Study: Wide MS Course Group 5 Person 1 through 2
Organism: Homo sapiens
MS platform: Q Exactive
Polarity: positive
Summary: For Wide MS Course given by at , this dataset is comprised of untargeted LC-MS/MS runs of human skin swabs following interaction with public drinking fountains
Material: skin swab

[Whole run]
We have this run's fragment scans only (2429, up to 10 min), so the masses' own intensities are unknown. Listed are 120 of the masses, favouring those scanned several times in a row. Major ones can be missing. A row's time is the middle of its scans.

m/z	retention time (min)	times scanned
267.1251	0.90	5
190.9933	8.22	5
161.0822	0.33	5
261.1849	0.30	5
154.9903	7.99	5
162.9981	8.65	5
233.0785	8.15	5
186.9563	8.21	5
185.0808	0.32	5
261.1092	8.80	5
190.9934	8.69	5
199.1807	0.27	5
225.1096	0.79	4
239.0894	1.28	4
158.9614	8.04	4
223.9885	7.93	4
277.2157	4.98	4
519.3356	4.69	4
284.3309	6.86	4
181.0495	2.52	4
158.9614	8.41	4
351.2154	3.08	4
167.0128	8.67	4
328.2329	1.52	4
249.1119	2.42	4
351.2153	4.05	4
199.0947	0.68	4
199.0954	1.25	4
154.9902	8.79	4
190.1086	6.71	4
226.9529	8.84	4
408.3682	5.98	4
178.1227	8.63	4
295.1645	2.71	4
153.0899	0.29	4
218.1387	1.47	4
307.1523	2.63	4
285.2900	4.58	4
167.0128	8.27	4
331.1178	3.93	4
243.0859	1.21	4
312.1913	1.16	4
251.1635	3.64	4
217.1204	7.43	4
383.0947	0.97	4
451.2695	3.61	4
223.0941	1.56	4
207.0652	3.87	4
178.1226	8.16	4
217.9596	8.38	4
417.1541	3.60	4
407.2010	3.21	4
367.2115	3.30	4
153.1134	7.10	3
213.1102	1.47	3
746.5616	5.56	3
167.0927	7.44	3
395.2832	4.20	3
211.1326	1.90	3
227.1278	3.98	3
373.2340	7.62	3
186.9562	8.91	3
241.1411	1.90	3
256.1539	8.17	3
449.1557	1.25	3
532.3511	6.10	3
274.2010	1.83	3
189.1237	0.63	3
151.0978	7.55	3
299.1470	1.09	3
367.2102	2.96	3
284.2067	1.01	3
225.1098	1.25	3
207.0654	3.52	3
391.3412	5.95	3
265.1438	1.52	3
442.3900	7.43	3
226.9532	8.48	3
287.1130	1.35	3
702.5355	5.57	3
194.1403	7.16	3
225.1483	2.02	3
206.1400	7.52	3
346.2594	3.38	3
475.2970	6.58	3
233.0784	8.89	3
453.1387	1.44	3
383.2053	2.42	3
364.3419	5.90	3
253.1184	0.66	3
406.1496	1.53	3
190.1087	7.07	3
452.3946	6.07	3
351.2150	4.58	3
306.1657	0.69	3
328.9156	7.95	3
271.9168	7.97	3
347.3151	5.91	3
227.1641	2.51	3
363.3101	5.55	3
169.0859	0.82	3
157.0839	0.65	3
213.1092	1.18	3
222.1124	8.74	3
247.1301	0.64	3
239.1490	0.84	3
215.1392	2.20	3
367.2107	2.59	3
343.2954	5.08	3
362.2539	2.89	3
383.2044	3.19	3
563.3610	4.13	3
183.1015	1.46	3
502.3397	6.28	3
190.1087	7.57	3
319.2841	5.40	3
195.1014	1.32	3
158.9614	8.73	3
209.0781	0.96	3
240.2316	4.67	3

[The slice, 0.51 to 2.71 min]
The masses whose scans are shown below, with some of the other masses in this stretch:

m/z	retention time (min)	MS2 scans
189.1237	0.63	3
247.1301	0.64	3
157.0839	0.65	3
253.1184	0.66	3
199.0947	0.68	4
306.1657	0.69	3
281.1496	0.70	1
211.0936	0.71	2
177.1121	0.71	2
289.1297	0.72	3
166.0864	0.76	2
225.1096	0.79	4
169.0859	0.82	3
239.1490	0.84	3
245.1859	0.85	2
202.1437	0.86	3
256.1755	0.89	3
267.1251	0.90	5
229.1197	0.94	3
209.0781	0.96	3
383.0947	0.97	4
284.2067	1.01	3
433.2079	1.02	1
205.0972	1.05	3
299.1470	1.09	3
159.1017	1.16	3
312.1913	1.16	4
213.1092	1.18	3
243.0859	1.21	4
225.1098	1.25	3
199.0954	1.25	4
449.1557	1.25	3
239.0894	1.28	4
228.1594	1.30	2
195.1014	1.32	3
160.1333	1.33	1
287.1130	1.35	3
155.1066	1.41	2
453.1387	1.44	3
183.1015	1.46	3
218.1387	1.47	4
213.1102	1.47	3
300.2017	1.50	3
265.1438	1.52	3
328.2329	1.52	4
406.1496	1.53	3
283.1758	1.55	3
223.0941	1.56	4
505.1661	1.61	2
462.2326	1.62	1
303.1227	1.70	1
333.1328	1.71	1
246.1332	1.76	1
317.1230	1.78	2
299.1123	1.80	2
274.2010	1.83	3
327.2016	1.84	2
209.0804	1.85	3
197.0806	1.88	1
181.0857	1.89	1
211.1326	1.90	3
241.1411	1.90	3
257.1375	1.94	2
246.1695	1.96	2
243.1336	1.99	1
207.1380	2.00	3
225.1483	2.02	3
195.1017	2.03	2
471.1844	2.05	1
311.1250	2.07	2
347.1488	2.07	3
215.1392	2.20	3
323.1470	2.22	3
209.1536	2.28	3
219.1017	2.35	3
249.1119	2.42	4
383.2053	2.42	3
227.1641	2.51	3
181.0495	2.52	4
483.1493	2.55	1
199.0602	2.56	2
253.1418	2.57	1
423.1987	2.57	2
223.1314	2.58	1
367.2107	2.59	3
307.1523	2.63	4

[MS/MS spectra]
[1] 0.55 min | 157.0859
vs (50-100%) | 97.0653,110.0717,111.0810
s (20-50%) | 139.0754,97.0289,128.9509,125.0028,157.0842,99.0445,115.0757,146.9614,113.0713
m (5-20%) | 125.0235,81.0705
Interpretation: Likely formula C8H12O3 ([M+H]+, ion C8H13O3+).
Assigned peaks:
157.0842 = precursor
139.0754 = C8H11O2+ (loss of H2O)
115.0757 = C6H11O2+ (loss of C2H2O)
111.0810 = C7H11O+ (loss of CH2O2)
99.0445 = C5H7O2+ (loss of C3H6O)
97.0653 = C6H9O+ (loss of C2H4O2)
97.0289 = C5H5O2+ (loss of C3H8O)
81.0705 = C6H9+ (loss of C2H4O3)

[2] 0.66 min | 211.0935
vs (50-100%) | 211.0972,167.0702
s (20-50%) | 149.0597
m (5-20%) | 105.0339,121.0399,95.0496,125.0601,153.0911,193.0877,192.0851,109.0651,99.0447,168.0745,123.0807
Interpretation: Ion formula C11H15O4+; adduct and structure open.
Assigned peaks:
211.0972 = precursor
167.0702 = C9H11O3+ (loss of C2H4O)
153.0911 = C9H13O2+ (loss of C2H2O2)
149.0597 = C9H9O2+ (loss of C2H6O2)
125.0601 = C7H9O2+ (loss of C4H6O2)
109.0651 = C7H9O+
105.0339 = C7H5O+
99.0447 = C5H7O2+
95.0496 = C6H7O+

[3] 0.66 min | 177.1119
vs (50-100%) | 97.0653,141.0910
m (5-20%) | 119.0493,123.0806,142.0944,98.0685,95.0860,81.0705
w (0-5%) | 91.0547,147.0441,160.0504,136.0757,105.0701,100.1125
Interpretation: Likely formula C8H16O4 ([M+H]+, ion C8H17O4+).
Assigned peaks:
141.0910 = C8H13O2+ (loss of 2 H2O)
97.0653 = C6H9O+
95.0860 = C7H11+
81.0705 = C6H9+
Chance of each structure for C8H16O4 [M+H]+:
CC(O)C1(O)CCC(O)OC1C (in silico): 18%
2,3-Dihydropyrenophorolic acid, CC(O)CCC(O)CCC(=O)O: 4%
none of these: 78%

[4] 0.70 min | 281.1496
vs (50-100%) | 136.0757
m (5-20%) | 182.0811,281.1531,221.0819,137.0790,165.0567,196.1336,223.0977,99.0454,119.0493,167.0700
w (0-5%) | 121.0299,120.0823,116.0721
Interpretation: Likely formula C14H20N2O4 ([M+H]+, ion C14H21N2O4+).
Assigned peaks:
281.1531 = precursor
221.0819 = C12H13O4+ (loss of C2H8N2)
196.1336 = C11H18NO2+ (loss of C3H3NO2)
182.0811 = C9H12NO3+ (loss of C5H9NO)
167.0700 = C9H11O3+
136.0757 = C8H10NO+
119.0493 = C8H7O+

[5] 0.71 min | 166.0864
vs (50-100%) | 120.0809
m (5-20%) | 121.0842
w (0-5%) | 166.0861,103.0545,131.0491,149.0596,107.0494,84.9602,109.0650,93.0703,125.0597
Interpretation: Ion formula C9H12NO2+; adduct and structure open.
Assigned peaks:
166.0861 = precursor
120.0809 = C8H10N+ (loss of CH2O2)

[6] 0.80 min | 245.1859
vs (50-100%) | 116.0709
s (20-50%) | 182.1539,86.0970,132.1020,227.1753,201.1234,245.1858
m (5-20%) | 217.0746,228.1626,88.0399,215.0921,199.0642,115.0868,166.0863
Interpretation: Likely formula C12H24N2O3 ([M+H]+, ion C12H25N2O3+).
Assigned peaks:
245.1858 = precursor
227.1753 = C12H23N2O2+ (loss of H2O)
201.1234 = C9H17N2O3+ (loss of C3H8)
182.1539 = C11H20NO+ (loss of CH5NO2)
132.1020 = C6H14NO2+
116.0709 = C5H10NO2+
115.0868 = C5H11N2O+
88.0399 = C3H6NO2+
86.0970 = C5H12N+

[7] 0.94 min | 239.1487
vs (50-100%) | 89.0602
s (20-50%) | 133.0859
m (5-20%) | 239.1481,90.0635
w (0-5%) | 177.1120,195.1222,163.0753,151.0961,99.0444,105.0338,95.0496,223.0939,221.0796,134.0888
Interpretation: Ion formula C10H23O6+; adduct and structure open. Possibly formed in the source.
Assigned peaks:
239.1481 = precursor
195.1222 = C8H19O5+ (loss of C2H4O)
177.1120 = C8H17O4+ (loss of C2H6O2)
133.0859 = C6H13O3+
89.0602 = C4H9O2+

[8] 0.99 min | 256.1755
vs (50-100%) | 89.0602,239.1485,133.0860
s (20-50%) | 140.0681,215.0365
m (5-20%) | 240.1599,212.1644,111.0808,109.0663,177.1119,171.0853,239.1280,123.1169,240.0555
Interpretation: Ion formula C10H26NO6+; adduct and structure open. Another ion of the same compound would help confirm this.
Assigned peaks:
239.1485 = C10H23O6+ (loss of NH3)
177.1119 = C8H17O4+
133.0860 = C6H13O3+
123.1169 = C9H15+
111.0808 = C7H11O+
89.0602 = C4H9O2+

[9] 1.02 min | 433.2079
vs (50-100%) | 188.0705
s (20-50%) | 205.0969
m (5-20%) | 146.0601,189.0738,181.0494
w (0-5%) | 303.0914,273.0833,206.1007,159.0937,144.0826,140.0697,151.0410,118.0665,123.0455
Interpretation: Likely formula C21H28N4O6 ([M+H]+, ion C21H29N4O6+).
Assigned peaks:
205.0969 = C11H13N2O2+
188.0705 = C11H10NO2+
181.0494 = C9H9O4+
146.0601 = C9H8NO+

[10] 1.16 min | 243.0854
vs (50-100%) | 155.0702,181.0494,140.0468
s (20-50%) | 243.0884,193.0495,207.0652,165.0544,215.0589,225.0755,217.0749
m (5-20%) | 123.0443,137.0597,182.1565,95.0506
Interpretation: Likely formula C11H14O6 ([M+H]+, ion C11H15O6+). Likely class: Organooxygen compounds.
Assigned peaks:
243.0884 = precursor
225.0755 = C11H13O5+ (loss of H2O)
207.0652 = C11H11O4+ (loss of 2 H2O)
193.0495 = C10H9O4+
181.0494 = C9H9O4+ (loss of C2H6O2)
165.0544 = C9H9O3+ (loss of C2H6O3)
155.0702 = C8H11O3+ (loss of C3H4O3)
140.0468 = C7H8O3+•
137.0597 = C8H9O2+
123.0443 = C7H7O2+
Chance of each structure for C11H14O6 [M+H]+:
2,3-dihydroxy-1-(4-hydroxy-3,5-dimethoxyphenyl)propan-1-one, COc1cc(C(=O)C(O)CO)cc(OC)c1O: 48%
methyl 2-hydroxy-2-(4-hydroxy-3,5-dimethoxyphenyl)acetate, COC(=O)C(O)c1cc(OC)c(O)c(OC)c1: 4%
none of these: 48%

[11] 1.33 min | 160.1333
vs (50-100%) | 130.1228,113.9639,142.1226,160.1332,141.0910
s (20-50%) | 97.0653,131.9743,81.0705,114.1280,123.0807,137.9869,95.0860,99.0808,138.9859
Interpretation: Ion formula C8H18NO2+; adduct and structure open.
Assigned peaks:
160.1332 = precursor
142.1226 = C8H16NO+ (loss of H2O)
130.1228 = C7H16NO+ (loss of CH2O)
114.1280 = C7H16N+ (loss of CH2O2)
99.0808 = C6H11O+ (loss of C2H7NO)
97.0653 = C6H9O+
95.0860 = C7H11+
81.0705 = C6H9+

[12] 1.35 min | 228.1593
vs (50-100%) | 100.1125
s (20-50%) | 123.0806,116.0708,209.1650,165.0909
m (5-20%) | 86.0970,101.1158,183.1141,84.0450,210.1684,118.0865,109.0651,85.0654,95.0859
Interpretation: Ion formula C12H22NO3+; adduct and structure open.
Assigned peaks:
165.0909 = C10H13O2+
118.0865 = C5H12NO2+
116.0708 = C5H10NO2+
109.0651 = C7H9O+
100.1125 = C6H14N+
95.0859 = C7H11+
86.0970 = C5H12N+
85.0654 = C5H9O+
84.0450 = C4H6NO+

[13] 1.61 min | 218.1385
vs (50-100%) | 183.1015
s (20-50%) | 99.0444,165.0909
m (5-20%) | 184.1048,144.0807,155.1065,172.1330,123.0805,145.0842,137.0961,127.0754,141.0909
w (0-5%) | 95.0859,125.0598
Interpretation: Ion formula C10H20NO4+; adduct and structure open.
Assigned peaks:
183.1015 = C10H15O3+ (loss of H2O + NH3)
172.1330 = C9H18NO2+ (loss of CH2O2)
165.0909 = C10H13O2+ (loss of 2 H2O + NH3)
155.1065 = C9H15O2+ (loss of CH5NO2)
141.0909 = C8H13O2+ (loss of C2H7NO2)
137.0961 = C9H13O+
127.0754 = C7H11O2+ (loss of C3H9NO2)
99.0444 = C5H7O2+

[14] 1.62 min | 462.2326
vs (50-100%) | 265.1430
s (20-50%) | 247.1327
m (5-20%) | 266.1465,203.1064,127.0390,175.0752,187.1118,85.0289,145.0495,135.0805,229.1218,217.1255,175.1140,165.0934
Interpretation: Likely formula C21H32O10 ([M+NH4]+, ion C21H36NO10+). Likely class: Prenol lipids.
Assigned peaks:
265.1430 = C15H21O4+
247.1327 = C15H19O3+
229.1218 = C15H17O2+
203.1064 = C13H15O2+
187.1118 = C13H15O+
175.0752 = C11H11O2+
145.0495 = C6H9O4+
135.0805 = C9H11O+
127.0390 = C6H7O3+
85.0289 = C4H5O2+
Chance of each structure for C21H32O10 [M+NH4]+:
dihydrophaseic acid 4-O-glucoside, CC(C=CC1(O)C2(C)COC1(C)CC(OC1OC(CO)C(O)C(O)C1O)C2)=CC(=O)O: 27%
CC1C2(OC3OC(CO)C(O)C(O)C3O)CC34CC(=O)OC3(CC(O)C4C)C1(C)CO2: 5%
none of these: 68%

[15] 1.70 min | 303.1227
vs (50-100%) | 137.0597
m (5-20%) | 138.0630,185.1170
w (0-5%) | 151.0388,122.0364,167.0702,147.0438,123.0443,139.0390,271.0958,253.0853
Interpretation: Likely formula C17H18O5 ([M+H]+, ion C17H19O5+).
Assigned peaks:
137.0597 = C8H9O2+

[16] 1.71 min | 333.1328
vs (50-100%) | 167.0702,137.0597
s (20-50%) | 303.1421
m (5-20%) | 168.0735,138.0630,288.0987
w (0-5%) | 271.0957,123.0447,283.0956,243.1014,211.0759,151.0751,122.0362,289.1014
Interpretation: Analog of Epiafzelechin Trimethyl Ether (COc1ccc(C2Oc3cc(OC)cc(OC)c3CC2O)cc1); mass difference +15.9949, +O. Formula C18H20O6, [M+H]+. Treat the relationship as a lead only.
Assigned peaks:
167.0702 = C9H11O3+
151.0751 = C9H11O2+
137.0597 = C8H9O2+
123.0447 = C7H7O2+

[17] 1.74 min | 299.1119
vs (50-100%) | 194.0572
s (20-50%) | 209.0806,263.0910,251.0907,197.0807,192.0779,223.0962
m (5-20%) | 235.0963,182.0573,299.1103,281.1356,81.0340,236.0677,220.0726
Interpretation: Ion formula C14H19O7+; adduct and structure open.
Assigned peaks:
299.1103 = precursor
263.0910 = C14H15O5+ (loss of 2 H2O)
251.0907 = C13H15O5+ (loss of CH4O2)
236.0677 = C12H12O5+•
235.0963 = C13H15O4+ (loss of CH2O2 + H2O)
223.0962 = C12H15O4+ (loss of C2H4O3)
220.0726 = C12H12O4+•
209.0806 = C11H13O4+ (loss of C3H6O3)
197.0807 = C10H13O4+
194.0572 = C10H10O4+•
192.0779 = C11H12O3+•
182.0573 = C9H10O4+•
81.0340 = C5H5O+

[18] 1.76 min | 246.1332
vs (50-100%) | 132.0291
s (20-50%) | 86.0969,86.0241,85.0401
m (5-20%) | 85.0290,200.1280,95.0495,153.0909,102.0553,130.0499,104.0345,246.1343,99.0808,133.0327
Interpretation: Likely formula C11H19NO5 ([M+H]+, ion C11H20NO5+).
Assigned peaks:
246.1343 = precursor
200.1280 = C10H18NO3+ (loss of CH2O2)
153.0909 = C9H13O2+ (loss of C2H7NO3)
132.0291 = C4H6NO4+
130.0499 = C5H8NO3+
104.0345 = C3H6NO3+
102.0553 = C4H8NO2+
99.0808 = C6H11O+
95.0495 = C6H7O+
86.0969 = C5H12N+
86.0241 = C3H4NO2+
85.0290 = C4H5O2+
Chance of each structure for C11H19NO5 [M+H]+:
CCCCCC(=O)CC(NCC(=O)O)C(=O)O (in silico): 20%
none of these: 80%

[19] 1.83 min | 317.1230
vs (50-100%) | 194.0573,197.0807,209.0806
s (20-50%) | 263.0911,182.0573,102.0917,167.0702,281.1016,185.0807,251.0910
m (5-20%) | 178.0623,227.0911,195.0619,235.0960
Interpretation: Likely formula C14H20O8 ([M+H]+, ion C14H21O8+).
Assigned peaks:
281.1016 = C14H17O6+ (loss of 2 H2O)
263.0911 = C14H15O5+ (loss of 3 H2O)
251.0910 = C13H15O5+
235.0960 = C13H15O4+
227.0911 = C11H15O5+ (loss of C3H6O3)
209.0806 = C11H13O4+
197.0807 = C10H13O4+
194.0573 = C10H10O4+•
185.0807 = C9H13O4+
182.0573 = C9H10O4+•
178.0623 = C10H10O3+•
167.0702 = C9H11O3+

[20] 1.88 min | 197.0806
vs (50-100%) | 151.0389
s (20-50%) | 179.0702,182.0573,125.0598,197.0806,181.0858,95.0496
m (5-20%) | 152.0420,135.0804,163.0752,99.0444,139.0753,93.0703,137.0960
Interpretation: Ion formula C10H13O4+; adduct and structure open.
Assigned peaks:
197.0806 = precursor
182.0573 = C9H10O4+•
179.0702 = C10H11O3+ (loss of H2O)
151.0389 = C8H7O3+ (loss of C2H6O)
139.0753 = C8H11O2+ (loss of C2H2O2)
135.0804 = C9H11O+ (loss of CH2O3)
125.0598 = C7H9O2+ (loss of C3H4O2)
99.0444 = C5H7O2+ (loss of C5H6O2)
95.0496 = C6H7O+
93.0703 = C7H9+

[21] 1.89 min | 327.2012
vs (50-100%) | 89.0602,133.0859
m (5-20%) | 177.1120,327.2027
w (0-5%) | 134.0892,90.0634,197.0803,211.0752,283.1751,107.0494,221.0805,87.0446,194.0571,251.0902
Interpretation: Best structure, with high confidence: heptaethylene glycol, OCCOCCOCCOCCOCCOCCOCCO (C14H30O8, [M+H]+). Likely class: Organooxygen compounds.
Assigned peaks:
327.2027 = precursor
177.1120 = C8H17O4+ (*CCOCCOCCOCCO)
133.0859 = C6H13O3+ (*CCOCCOCCO)
89.0602 = C4H9O2+ (*CCOCCO)
Chance of each structure for C14H30O8 [M+H]+:
heptaethylene glycol, OCCOCCOCCOCCOCCOCCOCCO: 93%
none of these: 7%

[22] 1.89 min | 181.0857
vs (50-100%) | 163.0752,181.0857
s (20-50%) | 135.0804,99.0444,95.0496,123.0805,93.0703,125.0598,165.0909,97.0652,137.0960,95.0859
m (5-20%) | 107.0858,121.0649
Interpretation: Ion formula C10H13O3+; adduct and structure open.
Assigned peaks:
181.0857 = precursor
163.0752 = C10H11O2+ (loss of H2O)
137.0960 = C9H13O+ (loss of CO2)
135.0804 = C9H11O+ (loss of CH2O2)
125.0598 = C7H9O2+ (loss of C3H4O)
121.0649 = C8H9O+ (loss of C2H4O2)
107.0858 = C8H11+ (loss of C2H2O3)
99.0444 = C5H7O2+ (loss of C5H6O)
97.0652 = C6H9O+ (loss of C4H4O2)
95.0859 = C7H11+ (loss of C3H2O3)
95.0496 = C6H7O+ (loss of C4H6O2)
93.0703 = C7H9+ (loss of C3H4O3)

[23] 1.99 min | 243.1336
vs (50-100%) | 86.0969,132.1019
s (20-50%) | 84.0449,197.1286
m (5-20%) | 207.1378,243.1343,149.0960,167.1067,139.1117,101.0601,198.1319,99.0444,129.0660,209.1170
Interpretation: Likely formula C11H18N2O4 ([M+H]+, ion C11H19N2O4+). Likely class: Carboxylic acids and derivatives.
Assigned peaks:
243.1343 = precursor
197.1286 = C10H17N2O2+ (loss of CH2O2)
167.1067 = C10H15O2+ (loss of CH4N2O2)
149.0960 = C10H13O+ (loss of CH6N2O3)
139.1117 = C9H15O+
132.1019 = C6H14NO2+
129.0660 = C5H9N2O2+
101.0601 = C5H9O2+
99.0444 = C5H7O2+
86.0969 = C5H12N+
84.0449 = C4H6NO+
Chance of each structure for C11H18N2O4 [M+H]+:
Pyroglutamylleucine, CC(C)CC(NC(=O)C1CCC(=O)N1)C(=O)O: 13%
CC(C)CC1NC(=O)C(CCC(=O)O)NC1=O: 3%
none of these: 84%

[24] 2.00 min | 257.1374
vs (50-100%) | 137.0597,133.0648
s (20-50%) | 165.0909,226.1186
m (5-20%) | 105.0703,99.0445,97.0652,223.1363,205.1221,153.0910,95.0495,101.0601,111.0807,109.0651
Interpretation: Likely formula C13H20O5 ([M+H]+, ion C13H21O5+).
Assigned peaks:
165.0909 = C10H13O2+ (loss of C3H8O3)
153.0910 = C9H13O2+
137.0597 = C8H9O2+
133.0648 = C9H9O+
111.0807 = C7H11O+
109.0651 = C7H9O+
105.0703 = C8H9+
101.0601 = C5H9O2+
99.0445 = C5H7O2+
97.0652 = C6H9O+
95.0495 = C6H7O+
Chance of each structure for C13H20O5 [M+H]+:
2-[4-(3-Hydroxypropyl)-2-methoxyphenoxy]-1,3-propanediol, COc1cc(CCCO)ccc1OC(CO)CO: 18%
none of these: 82%

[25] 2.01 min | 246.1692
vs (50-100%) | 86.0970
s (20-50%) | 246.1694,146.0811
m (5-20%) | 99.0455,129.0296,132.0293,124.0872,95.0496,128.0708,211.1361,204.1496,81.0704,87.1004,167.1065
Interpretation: Ion formula C12H24NO4+; adduct and structure open.
Assigned peaks:
246.1694 = precursor
167.1065 = C10H15O2+
146.0811 = C6H12NO3+
132.0293 = C4H6NO4+
128.0708 = C6H10NO2+
95.0496 = C6H7O+
86.0970 = C5H12N+
81.0704 = C6H9+

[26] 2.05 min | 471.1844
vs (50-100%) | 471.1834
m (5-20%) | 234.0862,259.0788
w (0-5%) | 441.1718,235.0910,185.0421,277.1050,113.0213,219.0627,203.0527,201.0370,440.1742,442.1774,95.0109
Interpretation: Likely formula C20H32O11 ([M+Na]+, ion C20H32NaO11+). Likely class: Benzene and substituted derivatives.
Assigned peaks:
471.1834 = precursor
441.1718 = C19H30NaO10+ (loss of CH2O)
277.1050 = C13H18NaO5+
259.0788 = C9H16NaO7+
234.0862 = C11H15NaO4+•
219.0627 = C10H12NaO4+
203.0527 = C6H12NaO6+
201.0370 = C6H10NaO6+
185.0421 = C6H10NaO5+
113.0213 = C3H6NaO3+
95.0109 = C3H4NaO2+
Chance of each structure for C20H32O11 [M+Na]+:
COc1cc(CCCO)cc(OC)c1OC(CO)COC1OC(CO)C(O)C(O)C1O (in silico): 19%
COc1cc(OC(CO)COC2OC(CO)C(O)C(O)C2O)c(OC)cc1CCCO: 13%
none of these: 68%

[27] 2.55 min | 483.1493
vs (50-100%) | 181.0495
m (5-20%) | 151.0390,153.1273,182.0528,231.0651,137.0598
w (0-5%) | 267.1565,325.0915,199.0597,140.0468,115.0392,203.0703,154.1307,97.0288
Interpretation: Likely formula C22H26O12 ([M+H]+, ion C22H27O12+).
Assigned peaks:
231.0651 = C13H11O4+
181.0495 = C9H9O4+
153.1273 = C10H17O+
151.0390 = C8H7O3+
137.0598 = C8H9O2+
Chance of each structure for C22H26O12 [M+H]+:
COc1cc(OC2OC(COC(=O)c3cc(OC)c(O)c(OC)c3)C(O)C(O)C2O)ccc1O: 13%
4-Hydroxy-2-methoxyphenol 1-O-(6-O-syringoyl)glucoside, COc1cc(O)ccc1OC1OC(COC(=O)c2cc(OC)c(O)c(OC)c2)C(O)C(O)C1O: 7%
none of these: 80%

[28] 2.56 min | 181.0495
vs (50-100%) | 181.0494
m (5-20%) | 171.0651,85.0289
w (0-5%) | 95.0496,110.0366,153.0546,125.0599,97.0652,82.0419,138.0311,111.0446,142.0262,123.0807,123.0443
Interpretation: Tentatively Syringic acid, COc1cc(C(=O)O)cc(OC)c1O (C9H10O5, [M+H-H2O]+).
Assigned peaks:
181.0494 = precursor
153.0546 = C8H9O3+ (loss of CO)
142.0262 = C6H6O4+•
138.0311 = C7H6O3+•
125.0599 = C7H9O2+ (loss of C2O2)
123.0443 = C7H7O2+ (loss of C2H2O2)
111.0446 = C6H7O2+ (loss of C3H2O2)
110.0366 = C6H6O2+•
97.0652 = C6H9O+ (loss of C3O3)
95.0496 = C6H7O+ (loss of C3H2O3)
85.0289 = C4H5O2+ (loss of C5H4O2)
Chance of each structure for C9H10O5 [M+H-H2O]+:
Syringic acid, COc1cc(C(=O)O)cc(OC)c1O: 57%
3-Hydroxy-4,5-dimethoxybenzoic acid, COc1cc(C(=O)O)cc(O)c1OC: 4%
none of these: 39%

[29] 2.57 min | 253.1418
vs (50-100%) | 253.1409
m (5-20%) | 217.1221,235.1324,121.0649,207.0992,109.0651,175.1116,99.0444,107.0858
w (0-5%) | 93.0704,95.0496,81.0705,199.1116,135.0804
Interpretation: Best ion formula, uncertain: C12H22NaO4+. The call may need more than this one scan.
Assigned peaks:
253.1409 = precursor
207.0992 = C10H16NaO3+ (loss of C2H6O)
175.1116 = C12H15O+
135.0804 = C9H11O+
121.0649 = C8H9O+
109.0651 = C7H9O+
107.0858 = C8H11+
99.0444 = C5H7O2+
95.0496 = C6H7O+
93.0704 = C7H9+
81.0705 = C6H9+

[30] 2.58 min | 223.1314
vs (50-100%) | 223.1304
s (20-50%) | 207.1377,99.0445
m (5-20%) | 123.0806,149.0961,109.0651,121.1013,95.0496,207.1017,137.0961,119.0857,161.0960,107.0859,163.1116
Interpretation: Precursor loses C2H4O2 to 163.1116. Small ions: 163.1116 C11H15O+, 149.0961 C10H13O+, 137.0961 C9H13O+, 121.1013 C9H13+, 119.0857 C9H11+, 109.0651 C7H9O+, 107.0859 C8H11+, 99.0445 C5H7O2+, 95.0496 C6H7O+.

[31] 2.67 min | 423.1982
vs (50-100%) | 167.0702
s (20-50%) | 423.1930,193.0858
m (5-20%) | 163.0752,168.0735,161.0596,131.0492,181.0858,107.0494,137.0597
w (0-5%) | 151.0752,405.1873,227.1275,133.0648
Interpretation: Formula candidates: C17H31N2O10+ 0.47; C26H31O3S+ 0.20. Small ions: 107.0494 C7H7O+.

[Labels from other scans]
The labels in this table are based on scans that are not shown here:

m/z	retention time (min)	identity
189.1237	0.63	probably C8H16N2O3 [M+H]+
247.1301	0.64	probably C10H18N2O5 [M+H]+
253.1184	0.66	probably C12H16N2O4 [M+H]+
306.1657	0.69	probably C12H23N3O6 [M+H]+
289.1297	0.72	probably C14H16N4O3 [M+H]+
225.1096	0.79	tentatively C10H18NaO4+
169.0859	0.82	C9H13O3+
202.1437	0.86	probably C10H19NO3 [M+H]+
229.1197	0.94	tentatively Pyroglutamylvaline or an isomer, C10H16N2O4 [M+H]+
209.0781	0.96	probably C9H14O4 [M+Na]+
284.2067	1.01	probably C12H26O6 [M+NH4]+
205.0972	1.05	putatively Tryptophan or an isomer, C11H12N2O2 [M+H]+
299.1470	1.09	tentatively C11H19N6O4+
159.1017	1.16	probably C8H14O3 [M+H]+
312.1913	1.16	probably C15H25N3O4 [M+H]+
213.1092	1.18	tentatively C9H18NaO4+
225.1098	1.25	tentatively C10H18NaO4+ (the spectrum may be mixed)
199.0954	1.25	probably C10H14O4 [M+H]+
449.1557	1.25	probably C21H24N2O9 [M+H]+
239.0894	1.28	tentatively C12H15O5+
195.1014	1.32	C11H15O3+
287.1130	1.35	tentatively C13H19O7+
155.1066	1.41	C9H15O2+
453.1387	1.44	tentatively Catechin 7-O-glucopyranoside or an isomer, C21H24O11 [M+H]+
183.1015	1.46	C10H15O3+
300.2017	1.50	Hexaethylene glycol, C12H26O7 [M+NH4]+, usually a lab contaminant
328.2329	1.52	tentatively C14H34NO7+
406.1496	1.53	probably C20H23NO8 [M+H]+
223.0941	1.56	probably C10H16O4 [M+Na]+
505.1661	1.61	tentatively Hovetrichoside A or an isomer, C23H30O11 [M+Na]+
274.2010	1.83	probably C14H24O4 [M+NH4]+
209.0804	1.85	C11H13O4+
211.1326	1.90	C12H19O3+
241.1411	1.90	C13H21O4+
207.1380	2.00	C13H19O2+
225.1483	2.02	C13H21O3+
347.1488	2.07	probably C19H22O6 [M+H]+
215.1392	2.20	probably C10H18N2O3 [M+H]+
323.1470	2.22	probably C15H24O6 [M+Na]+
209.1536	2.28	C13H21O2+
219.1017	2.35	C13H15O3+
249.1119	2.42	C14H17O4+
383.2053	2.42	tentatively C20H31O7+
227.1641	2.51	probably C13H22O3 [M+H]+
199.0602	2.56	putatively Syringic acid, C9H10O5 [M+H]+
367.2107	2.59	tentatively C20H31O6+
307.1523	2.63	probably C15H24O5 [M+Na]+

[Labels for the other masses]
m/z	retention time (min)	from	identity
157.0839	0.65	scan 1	probably C8H12O3 [M+H]+
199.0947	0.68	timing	probably [M+Na]+ of the molecule that gives 177.1121 (C8H16O4)
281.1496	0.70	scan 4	probably C14H20N2O4 [M+H]+
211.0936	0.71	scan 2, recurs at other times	C11H15O4+ (perhaps background, or a peak's tail)
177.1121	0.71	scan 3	probably C8H16O4 [M+H]+
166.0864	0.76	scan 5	C9H12NO2+
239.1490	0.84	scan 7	C10H23O6+
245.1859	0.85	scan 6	probably C12H24N2O3 [M+H]+
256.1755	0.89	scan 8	probably C10H26NO6+
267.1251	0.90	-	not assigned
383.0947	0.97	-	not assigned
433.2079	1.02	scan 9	probably C21H28N4O6 [M+H]+
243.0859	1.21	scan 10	probably C11H14O6 [M+H]+
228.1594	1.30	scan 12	C12H22NO3+
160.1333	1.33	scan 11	C8H18NO2+
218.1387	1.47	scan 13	C10H20NO4+
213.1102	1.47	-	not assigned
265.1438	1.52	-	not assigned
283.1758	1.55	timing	probably [M+H]+ of the molecule that gives 300.2017 (Hexaethylene glycol), usually a lab contaminant
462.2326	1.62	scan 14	probably C21H32O10 [M+NH4]+
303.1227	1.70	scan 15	probably C17H18O5 [M+H]+
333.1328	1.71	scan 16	probably C18H20O6 [M+H]+
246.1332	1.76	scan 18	probably C11H19NO5 [M+H]+
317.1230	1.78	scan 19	probably C14H20O8 [M+H]+
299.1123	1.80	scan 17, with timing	probably [M+H-H2O]+ of the molecule that gives 317.1230 (C14H20O8)
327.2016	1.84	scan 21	heptaethylene glycol, C14H30O8 [M+H]+, usually a lab contaminant
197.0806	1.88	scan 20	C10H13O4+
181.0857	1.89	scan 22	C10H13O3+
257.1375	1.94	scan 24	probably C13H20O5 [M+H]+
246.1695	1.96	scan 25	C12H24NO4+
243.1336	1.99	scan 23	probably C11H18N2O4 [M+H]+
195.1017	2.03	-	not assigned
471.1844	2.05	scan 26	probably C20H32O11 [M+Na]+
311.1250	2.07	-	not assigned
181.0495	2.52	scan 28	tentatively Syringic acid, C9H10O5 [M+H-H2O]+
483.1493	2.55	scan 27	probably C22H26O12 [M+H]+
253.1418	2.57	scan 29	tentatively C12H22NaO4+
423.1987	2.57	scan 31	not assigned
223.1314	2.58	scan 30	not assigned

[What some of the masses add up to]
- At 0.71 min, 2 masses probably come from one molecule, C8H16O4: 177.1121 [M+H]+ and 199.0947 [M+Na]+.
- At 1.50 min, 2 masses probably come from one molecule, Hexaethylene glycol (C12H26O7), usually a lab contaminant: 300.2017 [M+NH4]+ and 283.1758 [M+H]+.
- At 1.78 min, 2 masses probably come from one molecule, C14H20O8: 317.1230 [M+H]+ and 299.1123 [M+H-H2O]+.